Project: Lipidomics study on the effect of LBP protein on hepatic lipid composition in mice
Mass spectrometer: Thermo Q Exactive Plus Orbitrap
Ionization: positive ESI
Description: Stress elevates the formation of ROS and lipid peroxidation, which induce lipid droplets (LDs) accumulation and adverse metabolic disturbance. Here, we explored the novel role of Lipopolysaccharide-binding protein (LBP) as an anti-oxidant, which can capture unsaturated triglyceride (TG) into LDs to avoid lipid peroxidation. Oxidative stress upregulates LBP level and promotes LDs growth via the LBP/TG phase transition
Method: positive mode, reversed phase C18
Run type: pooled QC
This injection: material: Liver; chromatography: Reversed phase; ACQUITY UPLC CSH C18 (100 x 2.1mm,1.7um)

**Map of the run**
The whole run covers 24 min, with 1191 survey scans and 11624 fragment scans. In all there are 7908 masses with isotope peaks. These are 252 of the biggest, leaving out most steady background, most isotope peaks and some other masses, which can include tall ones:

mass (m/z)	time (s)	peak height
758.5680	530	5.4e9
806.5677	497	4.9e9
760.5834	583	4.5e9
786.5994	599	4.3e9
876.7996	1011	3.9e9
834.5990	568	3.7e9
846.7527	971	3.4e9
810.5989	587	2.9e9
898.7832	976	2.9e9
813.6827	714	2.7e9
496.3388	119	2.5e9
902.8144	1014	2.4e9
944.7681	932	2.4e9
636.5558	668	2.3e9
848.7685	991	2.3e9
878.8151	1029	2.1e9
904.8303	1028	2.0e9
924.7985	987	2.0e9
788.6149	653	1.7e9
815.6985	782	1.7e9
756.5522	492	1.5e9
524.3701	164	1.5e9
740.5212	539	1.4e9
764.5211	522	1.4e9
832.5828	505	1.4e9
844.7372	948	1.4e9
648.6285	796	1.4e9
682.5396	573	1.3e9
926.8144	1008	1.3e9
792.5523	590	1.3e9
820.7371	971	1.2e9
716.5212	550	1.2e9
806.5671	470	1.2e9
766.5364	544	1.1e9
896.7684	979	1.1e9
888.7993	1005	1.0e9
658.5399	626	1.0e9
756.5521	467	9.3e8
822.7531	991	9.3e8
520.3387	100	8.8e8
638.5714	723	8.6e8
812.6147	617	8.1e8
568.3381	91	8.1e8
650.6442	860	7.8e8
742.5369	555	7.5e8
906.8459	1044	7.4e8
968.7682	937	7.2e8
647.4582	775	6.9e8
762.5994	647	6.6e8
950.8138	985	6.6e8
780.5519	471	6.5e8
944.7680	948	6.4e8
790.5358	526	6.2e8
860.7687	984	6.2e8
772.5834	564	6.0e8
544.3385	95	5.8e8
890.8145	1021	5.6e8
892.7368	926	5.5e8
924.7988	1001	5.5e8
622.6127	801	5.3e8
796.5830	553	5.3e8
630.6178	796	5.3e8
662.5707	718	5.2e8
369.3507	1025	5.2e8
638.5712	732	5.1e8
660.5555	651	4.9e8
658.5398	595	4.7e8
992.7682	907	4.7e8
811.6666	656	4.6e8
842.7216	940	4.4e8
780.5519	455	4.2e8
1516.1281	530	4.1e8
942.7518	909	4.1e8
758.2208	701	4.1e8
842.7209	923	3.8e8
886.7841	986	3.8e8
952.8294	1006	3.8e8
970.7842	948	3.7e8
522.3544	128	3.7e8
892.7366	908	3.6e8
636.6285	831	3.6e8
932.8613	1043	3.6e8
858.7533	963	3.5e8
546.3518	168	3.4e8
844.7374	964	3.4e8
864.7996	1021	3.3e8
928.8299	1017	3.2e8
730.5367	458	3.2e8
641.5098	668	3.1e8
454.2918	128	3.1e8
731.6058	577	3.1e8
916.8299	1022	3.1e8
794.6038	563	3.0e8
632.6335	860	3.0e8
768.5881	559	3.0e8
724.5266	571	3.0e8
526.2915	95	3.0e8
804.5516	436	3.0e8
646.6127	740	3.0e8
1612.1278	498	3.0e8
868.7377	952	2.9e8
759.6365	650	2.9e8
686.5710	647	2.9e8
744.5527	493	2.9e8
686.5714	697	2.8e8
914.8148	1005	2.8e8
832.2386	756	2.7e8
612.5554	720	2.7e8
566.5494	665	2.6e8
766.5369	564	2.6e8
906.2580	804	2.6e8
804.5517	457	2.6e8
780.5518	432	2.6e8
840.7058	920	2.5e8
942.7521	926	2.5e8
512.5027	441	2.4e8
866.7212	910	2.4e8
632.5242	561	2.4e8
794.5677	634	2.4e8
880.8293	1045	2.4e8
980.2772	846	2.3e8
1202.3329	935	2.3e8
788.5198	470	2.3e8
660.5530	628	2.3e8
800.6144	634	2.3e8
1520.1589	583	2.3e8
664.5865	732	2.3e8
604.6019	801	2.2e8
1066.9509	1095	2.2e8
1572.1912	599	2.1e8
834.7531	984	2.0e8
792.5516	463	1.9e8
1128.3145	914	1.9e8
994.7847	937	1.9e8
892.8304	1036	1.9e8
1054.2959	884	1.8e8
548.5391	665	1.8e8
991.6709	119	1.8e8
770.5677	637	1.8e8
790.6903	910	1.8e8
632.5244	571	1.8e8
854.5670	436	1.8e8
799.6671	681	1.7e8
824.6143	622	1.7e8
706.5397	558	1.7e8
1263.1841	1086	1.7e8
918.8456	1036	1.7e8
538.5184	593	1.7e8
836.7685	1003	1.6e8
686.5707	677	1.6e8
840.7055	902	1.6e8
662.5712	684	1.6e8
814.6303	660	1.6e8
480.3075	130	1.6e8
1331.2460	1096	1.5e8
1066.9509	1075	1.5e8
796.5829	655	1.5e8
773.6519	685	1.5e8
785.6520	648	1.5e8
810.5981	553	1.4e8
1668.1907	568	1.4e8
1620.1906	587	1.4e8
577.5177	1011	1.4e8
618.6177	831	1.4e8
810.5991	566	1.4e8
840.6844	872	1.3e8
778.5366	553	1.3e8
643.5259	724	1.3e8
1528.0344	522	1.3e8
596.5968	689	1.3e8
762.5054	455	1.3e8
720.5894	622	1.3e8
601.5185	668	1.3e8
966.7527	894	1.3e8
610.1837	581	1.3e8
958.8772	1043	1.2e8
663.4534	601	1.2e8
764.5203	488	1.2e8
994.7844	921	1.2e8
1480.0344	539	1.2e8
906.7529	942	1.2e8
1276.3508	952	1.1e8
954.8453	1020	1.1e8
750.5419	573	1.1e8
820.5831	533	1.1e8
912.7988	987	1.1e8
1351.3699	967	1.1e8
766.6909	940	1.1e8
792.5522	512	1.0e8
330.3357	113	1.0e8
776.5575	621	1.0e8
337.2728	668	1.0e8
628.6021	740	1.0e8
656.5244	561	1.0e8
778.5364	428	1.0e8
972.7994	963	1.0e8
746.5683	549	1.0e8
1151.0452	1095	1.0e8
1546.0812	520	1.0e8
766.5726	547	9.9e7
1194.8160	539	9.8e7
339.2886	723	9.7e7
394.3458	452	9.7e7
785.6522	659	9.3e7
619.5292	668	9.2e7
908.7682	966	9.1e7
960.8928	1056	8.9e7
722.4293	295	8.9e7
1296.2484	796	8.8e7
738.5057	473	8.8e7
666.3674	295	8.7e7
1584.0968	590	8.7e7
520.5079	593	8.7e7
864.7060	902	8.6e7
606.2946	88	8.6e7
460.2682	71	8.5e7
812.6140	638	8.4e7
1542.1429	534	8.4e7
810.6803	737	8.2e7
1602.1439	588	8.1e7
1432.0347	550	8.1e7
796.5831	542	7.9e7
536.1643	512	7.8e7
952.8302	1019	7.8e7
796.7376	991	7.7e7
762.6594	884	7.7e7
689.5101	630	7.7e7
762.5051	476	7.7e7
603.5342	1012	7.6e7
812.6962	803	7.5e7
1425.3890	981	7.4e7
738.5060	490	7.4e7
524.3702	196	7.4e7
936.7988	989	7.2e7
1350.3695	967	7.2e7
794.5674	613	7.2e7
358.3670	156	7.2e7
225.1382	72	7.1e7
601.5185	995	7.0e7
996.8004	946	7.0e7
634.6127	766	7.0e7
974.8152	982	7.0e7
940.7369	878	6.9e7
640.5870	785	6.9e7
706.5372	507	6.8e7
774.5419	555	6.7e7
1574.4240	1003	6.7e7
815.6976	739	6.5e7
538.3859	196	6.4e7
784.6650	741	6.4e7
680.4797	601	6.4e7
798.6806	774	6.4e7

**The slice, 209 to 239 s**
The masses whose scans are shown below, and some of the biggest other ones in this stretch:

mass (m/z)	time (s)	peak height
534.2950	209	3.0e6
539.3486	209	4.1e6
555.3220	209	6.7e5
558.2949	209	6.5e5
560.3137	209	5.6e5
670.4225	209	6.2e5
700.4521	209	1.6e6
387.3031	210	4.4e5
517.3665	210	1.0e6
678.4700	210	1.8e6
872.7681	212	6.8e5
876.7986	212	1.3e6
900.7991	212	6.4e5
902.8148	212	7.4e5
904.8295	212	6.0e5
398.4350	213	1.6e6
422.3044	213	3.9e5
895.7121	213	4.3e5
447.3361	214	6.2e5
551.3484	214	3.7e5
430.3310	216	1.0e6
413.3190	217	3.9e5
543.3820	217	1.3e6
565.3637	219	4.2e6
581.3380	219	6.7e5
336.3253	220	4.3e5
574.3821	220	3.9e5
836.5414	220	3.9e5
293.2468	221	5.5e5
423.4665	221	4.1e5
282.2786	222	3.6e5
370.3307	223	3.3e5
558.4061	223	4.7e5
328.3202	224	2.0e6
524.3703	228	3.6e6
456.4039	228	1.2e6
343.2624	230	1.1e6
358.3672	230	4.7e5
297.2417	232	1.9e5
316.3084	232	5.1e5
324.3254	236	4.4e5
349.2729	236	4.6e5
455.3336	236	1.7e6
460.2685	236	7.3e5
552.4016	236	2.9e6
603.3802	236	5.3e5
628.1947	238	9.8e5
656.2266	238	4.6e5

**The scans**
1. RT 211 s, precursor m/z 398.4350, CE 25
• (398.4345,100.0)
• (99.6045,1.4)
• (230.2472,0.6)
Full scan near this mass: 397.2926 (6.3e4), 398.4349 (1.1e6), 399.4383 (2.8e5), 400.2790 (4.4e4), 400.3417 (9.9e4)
The ion is C26H56NO+. A better scan would help confirm this.

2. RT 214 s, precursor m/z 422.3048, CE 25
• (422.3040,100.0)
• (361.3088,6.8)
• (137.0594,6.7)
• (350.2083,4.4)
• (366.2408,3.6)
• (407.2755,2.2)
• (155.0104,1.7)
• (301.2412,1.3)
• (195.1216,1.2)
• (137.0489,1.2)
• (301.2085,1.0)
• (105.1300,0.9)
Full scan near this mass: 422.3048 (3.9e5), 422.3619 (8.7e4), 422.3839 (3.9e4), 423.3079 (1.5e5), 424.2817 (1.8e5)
Likely formula C28H39NO2 ([M+H]+, ion C28H40NO2+).

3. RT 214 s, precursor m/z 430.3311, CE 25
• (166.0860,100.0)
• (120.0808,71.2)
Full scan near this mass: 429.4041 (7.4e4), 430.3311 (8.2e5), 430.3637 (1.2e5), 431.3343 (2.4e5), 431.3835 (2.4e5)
Likely formula C27H43NO3 ([M+H]+, ion C27H44NO3+). Estimated probability 0.98. Likely class: Carboxylic acids and derivatives.
Peaks:
  166.0860: C9H12NO2+
  120.0808: C8H10N+

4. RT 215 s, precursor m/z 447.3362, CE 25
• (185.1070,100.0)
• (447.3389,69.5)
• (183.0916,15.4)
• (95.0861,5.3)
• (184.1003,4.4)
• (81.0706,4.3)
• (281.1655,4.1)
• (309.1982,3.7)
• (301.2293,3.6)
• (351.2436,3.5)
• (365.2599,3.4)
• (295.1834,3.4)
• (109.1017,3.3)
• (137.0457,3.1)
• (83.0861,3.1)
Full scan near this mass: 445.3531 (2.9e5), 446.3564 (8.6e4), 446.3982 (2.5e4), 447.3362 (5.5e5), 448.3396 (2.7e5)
Likely formula C30H42N2O ([M+H]+, ion C30H43N2O+). Estimated probability 0.93. Likely class: Benzene and substituted derivatives.
Peaks:
  447.3389: C30H43N2O+ (precursor)
  281.1655: C18H21N2O+
  185.1070: C12H13N2+
  183.0916: C12H11N2+
  95.0861: C7H11+
  81.0706: C6H9+

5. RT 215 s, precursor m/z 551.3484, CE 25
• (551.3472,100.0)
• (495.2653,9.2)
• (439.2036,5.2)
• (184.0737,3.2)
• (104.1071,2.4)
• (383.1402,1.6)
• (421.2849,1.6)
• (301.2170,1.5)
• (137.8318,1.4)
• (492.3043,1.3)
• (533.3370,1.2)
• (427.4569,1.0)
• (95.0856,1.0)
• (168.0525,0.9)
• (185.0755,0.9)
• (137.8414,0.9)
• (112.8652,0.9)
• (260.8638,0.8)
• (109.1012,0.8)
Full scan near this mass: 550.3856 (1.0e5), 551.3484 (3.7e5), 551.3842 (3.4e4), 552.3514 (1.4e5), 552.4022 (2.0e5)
Small ions: 109.1012 C8H13+, 104.1071 C5H14NO+, 95.0856 C7H11+. Often a marker: 104.1071 (choline); isomers are possible.

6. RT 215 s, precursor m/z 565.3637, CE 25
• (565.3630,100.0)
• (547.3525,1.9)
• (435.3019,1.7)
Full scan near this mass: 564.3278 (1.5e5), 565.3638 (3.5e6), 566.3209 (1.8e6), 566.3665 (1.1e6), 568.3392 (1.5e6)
The ion is C29H54N2NaO5S+. Another ion of the same compound would help confirm this.

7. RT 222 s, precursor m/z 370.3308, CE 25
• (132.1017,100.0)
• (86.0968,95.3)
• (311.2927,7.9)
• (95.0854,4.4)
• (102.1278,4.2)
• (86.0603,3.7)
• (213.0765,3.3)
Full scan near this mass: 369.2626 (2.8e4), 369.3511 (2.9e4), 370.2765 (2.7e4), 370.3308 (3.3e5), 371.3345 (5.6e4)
Likely formula C22H43NO3 ([M+H]+, ion C22H44NO3+). Estimated probability 0.98.
Peaks:
  132.1017: C6H14NO2+
  102.1278: C6H16N+
  95.0854: C7H11+
  86.0968: C5H12N+

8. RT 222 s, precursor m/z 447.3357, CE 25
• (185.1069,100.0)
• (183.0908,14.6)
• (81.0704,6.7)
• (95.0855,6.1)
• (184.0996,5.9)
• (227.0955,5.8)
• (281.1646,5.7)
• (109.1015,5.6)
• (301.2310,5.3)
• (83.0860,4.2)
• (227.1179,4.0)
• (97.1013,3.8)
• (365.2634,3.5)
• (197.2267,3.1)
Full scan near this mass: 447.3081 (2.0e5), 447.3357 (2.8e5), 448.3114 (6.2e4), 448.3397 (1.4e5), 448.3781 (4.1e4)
Likely formula C30H42N2O ([M+H]+, ion C30H43N2O+). Estimated probability 0.92. Likely class: Benzene and substituted derivatives.
Peaks:
  281.1646: C18H21N2O+
  227.1179: C14H15N2O+
  185.1069: C12H13N2+
  109.1015: C8H13+
  95.0855: C7H11+
  83.0860: C6H11+
  81.0704: C6H9+

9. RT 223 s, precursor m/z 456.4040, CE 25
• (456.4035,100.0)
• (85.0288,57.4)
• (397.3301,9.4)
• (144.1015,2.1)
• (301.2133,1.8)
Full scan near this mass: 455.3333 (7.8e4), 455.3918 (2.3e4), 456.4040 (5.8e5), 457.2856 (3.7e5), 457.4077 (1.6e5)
[M+H]+ of CAR 20:0, C27H53NO4 (rule-based lipid annotation).
Peaks:
  456.4035: C27H54NO4+ (precursor)
  85.0288: C4H5O2+

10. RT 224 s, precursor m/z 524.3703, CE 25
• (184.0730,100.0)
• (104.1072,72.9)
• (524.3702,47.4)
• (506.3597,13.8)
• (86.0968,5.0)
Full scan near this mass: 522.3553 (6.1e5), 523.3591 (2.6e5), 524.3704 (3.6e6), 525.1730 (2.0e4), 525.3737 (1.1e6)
Level 3: LPC 18:0 | C26H54NO7P | [M+H]+.
Peaks:
  524.3702: C26H55NO7P+ (precursor)
  506.3597: C26H53NO6P+
  184.0730: C5H15NO4P+
  104.1072: C5H14NO+
  86.0968: C5H12N+

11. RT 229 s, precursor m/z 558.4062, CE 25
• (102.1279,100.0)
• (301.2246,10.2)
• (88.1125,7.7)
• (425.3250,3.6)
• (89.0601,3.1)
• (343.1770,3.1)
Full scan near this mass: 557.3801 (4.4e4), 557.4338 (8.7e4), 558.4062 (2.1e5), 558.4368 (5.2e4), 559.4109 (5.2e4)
Small ions: 102.1279 C6H16N+, 88.1125 C5H14N+.

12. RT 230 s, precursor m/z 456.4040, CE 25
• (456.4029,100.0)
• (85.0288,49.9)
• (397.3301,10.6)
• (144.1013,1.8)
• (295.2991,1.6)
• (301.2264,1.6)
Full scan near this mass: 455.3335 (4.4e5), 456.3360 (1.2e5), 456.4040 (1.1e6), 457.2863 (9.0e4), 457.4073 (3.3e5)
Lipid: CAR 20:0 (C27H53NO4, [M+H]+). The spectrum gives chain length, not branching or attachment site.
Peaks:
  456.4029: C27H54NO4+ (precursor)
  85.0288: C4H5O2+

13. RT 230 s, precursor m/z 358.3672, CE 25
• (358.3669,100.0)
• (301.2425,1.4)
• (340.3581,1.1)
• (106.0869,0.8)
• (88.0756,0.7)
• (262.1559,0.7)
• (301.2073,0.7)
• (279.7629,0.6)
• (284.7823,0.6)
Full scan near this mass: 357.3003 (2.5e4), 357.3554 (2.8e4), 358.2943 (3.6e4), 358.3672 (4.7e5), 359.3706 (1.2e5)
Tentative composition C22H48NO2+.

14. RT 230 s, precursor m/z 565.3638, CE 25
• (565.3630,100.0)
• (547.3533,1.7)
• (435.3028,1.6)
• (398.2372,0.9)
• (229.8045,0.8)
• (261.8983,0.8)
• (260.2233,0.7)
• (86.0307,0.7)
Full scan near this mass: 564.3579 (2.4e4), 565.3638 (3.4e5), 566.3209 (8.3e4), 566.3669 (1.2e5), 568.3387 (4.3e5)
Likely formula C29H54N2O5S ([M+Na]+, ion C29H54N2NaO5S+). Estimated probability 0.89. Likely class: Fatty Acyls. Another ion of the same compound would help confirm this.
Peaks:
  565.3630: C29H54N2NaO5S+ (precursor)
  547.3533: C29H52N2NaO4S+
  435.3028: C23H44N2NaO2S+
  398.2372: C21H36NO4S+
  260.2233: C14H30NO3+

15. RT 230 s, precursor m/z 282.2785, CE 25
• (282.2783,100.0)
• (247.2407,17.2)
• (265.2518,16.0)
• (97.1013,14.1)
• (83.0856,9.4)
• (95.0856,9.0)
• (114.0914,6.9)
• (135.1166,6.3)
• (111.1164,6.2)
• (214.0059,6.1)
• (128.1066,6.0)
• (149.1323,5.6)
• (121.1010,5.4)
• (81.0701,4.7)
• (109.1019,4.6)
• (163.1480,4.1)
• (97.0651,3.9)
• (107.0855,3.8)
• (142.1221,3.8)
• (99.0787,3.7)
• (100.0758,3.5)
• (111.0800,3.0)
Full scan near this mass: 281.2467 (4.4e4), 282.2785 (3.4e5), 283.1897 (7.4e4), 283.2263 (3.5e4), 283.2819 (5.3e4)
The ion is C18H36NO+. Estimated probability 1.00.
Peaks:
  282.2783: C18H36NO+ (precursor)
  149.1323: C11H17+
  142.1221: C8H16NO+
  135.1166: C10H15+
  128.1066: C7H14NO+
  121.1010: C9H13+
  114.0914: C6H12NO+
  111.1164: C8H15+
  111.0800: C7H11O+
  109.1019: C8H13+
  107.0855: C8H11+
  100.0758: C5H10NO+
  97.1013: C7H13+
  97.0651: C6H9O+
  95.0856: C7H11+
  83.0856: C6H11+
  81.0701: C6H9+

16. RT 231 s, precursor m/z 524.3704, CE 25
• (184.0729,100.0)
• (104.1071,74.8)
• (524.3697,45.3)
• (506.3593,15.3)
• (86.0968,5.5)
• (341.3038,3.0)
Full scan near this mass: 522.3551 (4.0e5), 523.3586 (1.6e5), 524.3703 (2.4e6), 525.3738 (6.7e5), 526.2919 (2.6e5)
Fragments are those of a lysophosphatidylcholine. Mass fits LPC 18:0, C26H54NO7P, as [M+H]+. Branching and the place of the chain on the backbone are not determined.
Peaks:
  524.3697: C26H55NO7P+ (precursor)
  184.0729: C5H15NO4P+
  104.1071: C5H14NO+
  86.0968: C5H12N+

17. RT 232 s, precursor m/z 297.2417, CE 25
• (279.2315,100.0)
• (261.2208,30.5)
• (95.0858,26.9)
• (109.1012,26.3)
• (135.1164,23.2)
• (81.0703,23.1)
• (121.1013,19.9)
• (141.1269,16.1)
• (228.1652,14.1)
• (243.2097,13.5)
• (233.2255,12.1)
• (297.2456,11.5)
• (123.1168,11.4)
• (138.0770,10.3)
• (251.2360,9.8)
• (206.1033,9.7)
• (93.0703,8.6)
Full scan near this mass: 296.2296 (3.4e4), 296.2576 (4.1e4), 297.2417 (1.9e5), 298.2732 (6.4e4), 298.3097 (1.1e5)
The ion is C18H33O3+. Estimated probability 1.00.
Peaks:
  297.2456: C18H33O3+ (precursor)
  279.2315: C18H31O2+
  261.2208: C18H29O+
  141.1269: C9H17O+
  135.1164: C10H15+
  123.1168: C9H15+
  121.1013: C9H13+
  109.1012: C8H13+
  95.0858: C7H11+
  93.0703: C7H9+
  81.0703: C6H9+

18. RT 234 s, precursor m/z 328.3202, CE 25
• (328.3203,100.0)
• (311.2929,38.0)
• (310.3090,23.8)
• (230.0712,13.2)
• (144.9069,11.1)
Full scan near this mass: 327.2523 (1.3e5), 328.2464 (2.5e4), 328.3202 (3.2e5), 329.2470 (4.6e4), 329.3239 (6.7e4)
The ion is C20H42NO2+.

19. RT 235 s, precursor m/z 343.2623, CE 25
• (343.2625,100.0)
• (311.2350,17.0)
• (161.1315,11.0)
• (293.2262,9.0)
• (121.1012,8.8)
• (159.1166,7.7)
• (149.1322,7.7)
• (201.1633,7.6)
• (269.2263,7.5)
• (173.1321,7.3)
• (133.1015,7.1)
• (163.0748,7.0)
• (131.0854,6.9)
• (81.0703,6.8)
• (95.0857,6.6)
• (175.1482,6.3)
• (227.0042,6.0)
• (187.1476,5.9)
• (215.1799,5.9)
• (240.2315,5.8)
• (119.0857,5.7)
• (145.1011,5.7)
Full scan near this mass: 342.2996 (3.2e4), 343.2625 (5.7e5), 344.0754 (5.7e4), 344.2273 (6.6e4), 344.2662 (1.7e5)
The ion is C23H35O2+. Estimated probability 0.94.
Peaks:
  343.2625: C23H35O2+ (precursor)
  293.2262: C22H29+
  269.2263: C20H29+
  215.1799: C16H23+
  201.1633: C15H21+
  187.1476: C14H19+
  175.1482: C13H19+
  173.1321: C13H17+
  163.0748: C10H11O2+
  159.1166: C12H15+
  149.1322: C11H17+
  145.1011: C11H13+
  133.1015: C10H13+
  131.0854: C10H11+
  121.1012: C9H13+
  119.0857: C9H11+
  95.0857: C7H11+
  81.0703: C6H9+

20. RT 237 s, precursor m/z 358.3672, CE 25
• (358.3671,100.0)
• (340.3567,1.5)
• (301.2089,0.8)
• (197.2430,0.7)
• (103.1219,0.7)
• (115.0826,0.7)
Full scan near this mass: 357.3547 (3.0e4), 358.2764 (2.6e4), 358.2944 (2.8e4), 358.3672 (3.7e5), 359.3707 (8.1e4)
The ion is C22H48NO2+.

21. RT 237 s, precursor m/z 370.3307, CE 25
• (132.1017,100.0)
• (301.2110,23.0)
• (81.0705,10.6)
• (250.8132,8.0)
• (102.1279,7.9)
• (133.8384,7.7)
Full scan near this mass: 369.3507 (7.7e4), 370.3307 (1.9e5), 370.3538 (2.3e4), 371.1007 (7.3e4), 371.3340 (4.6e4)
The ion is C22H44NO3+. Estimated probability 0.93.
Peaks:
  132.1017: C6H14NO2+
  102.1279: C6H16N+
  81.0705: C6H9+

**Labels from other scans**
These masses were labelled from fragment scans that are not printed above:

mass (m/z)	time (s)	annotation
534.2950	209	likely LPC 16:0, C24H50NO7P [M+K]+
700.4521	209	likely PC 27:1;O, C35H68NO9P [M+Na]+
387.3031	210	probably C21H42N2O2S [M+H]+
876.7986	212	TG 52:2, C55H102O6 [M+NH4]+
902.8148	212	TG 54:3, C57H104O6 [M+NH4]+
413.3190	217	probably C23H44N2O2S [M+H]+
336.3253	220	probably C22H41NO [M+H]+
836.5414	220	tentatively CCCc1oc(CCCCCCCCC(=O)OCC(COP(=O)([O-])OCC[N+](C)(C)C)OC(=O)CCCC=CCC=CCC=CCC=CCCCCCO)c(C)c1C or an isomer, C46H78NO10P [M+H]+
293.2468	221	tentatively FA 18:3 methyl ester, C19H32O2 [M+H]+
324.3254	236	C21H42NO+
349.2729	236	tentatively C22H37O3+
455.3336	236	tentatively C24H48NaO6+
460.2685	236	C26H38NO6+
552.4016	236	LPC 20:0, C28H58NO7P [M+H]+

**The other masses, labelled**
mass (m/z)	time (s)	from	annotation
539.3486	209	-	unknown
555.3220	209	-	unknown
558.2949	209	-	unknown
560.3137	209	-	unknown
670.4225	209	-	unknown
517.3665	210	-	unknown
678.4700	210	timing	probably [M+H]+ of the molecule that gives 700.4521 (likely PC 27:1;O)
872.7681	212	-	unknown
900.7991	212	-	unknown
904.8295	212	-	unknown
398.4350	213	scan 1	probably C26H56NO+
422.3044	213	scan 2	probably C28H39NO2 [M+H]+
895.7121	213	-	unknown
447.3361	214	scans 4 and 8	probably C30H42N2O [M+H]+
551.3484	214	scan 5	unknown
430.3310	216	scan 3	probably C27H43NO3 [M+H]+
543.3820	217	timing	probably [M+H]+ of the molecule that gives 565.3637 (C29H54N2O5S)
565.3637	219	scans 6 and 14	probably C29H54N2O5S [M+Na]+
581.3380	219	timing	probably [M+K]+ of the molecule that gives 565.3637 (C29H54N2O5S)
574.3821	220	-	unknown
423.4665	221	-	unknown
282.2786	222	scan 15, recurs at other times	C18H36NO+ (perhaps background, or a peak's tail)
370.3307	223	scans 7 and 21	probably C22H43NO3 [M+H]+
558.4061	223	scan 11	unknown
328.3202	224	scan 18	probably C20H42NO2+
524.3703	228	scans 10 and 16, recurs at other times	LPC 18:0, C26H54NO7P [M+H]+ (perhaps background, or a peak's tail)
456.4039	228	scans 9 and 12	CAR 20:0, C27H53NO4 [M+H]+
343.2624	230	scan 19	C23H35O2+
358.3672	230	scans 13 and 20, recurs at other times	tentatively C22H48NO2+ (perhaps background, or a peak's tail)
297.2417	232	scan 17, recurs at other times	C18H33O3+ (perhaps background, or a peak's tail)
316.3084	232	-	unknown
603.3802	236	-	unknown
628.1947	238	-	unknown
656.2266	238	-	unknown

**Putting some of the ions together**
- At 209 s, 2 masses probably come from one molecule, likely PC 27:1;O (C35H68NO9P): 700.4521 [M+Na]+ and 678.4700 [M+H]+.
- At 219 s, 3 masses probably come from one molecule, C29H54N2O5S: 565.3637 [M+Na]+, 543.3820 [M+H]+ and 581.3380 [M+K]+.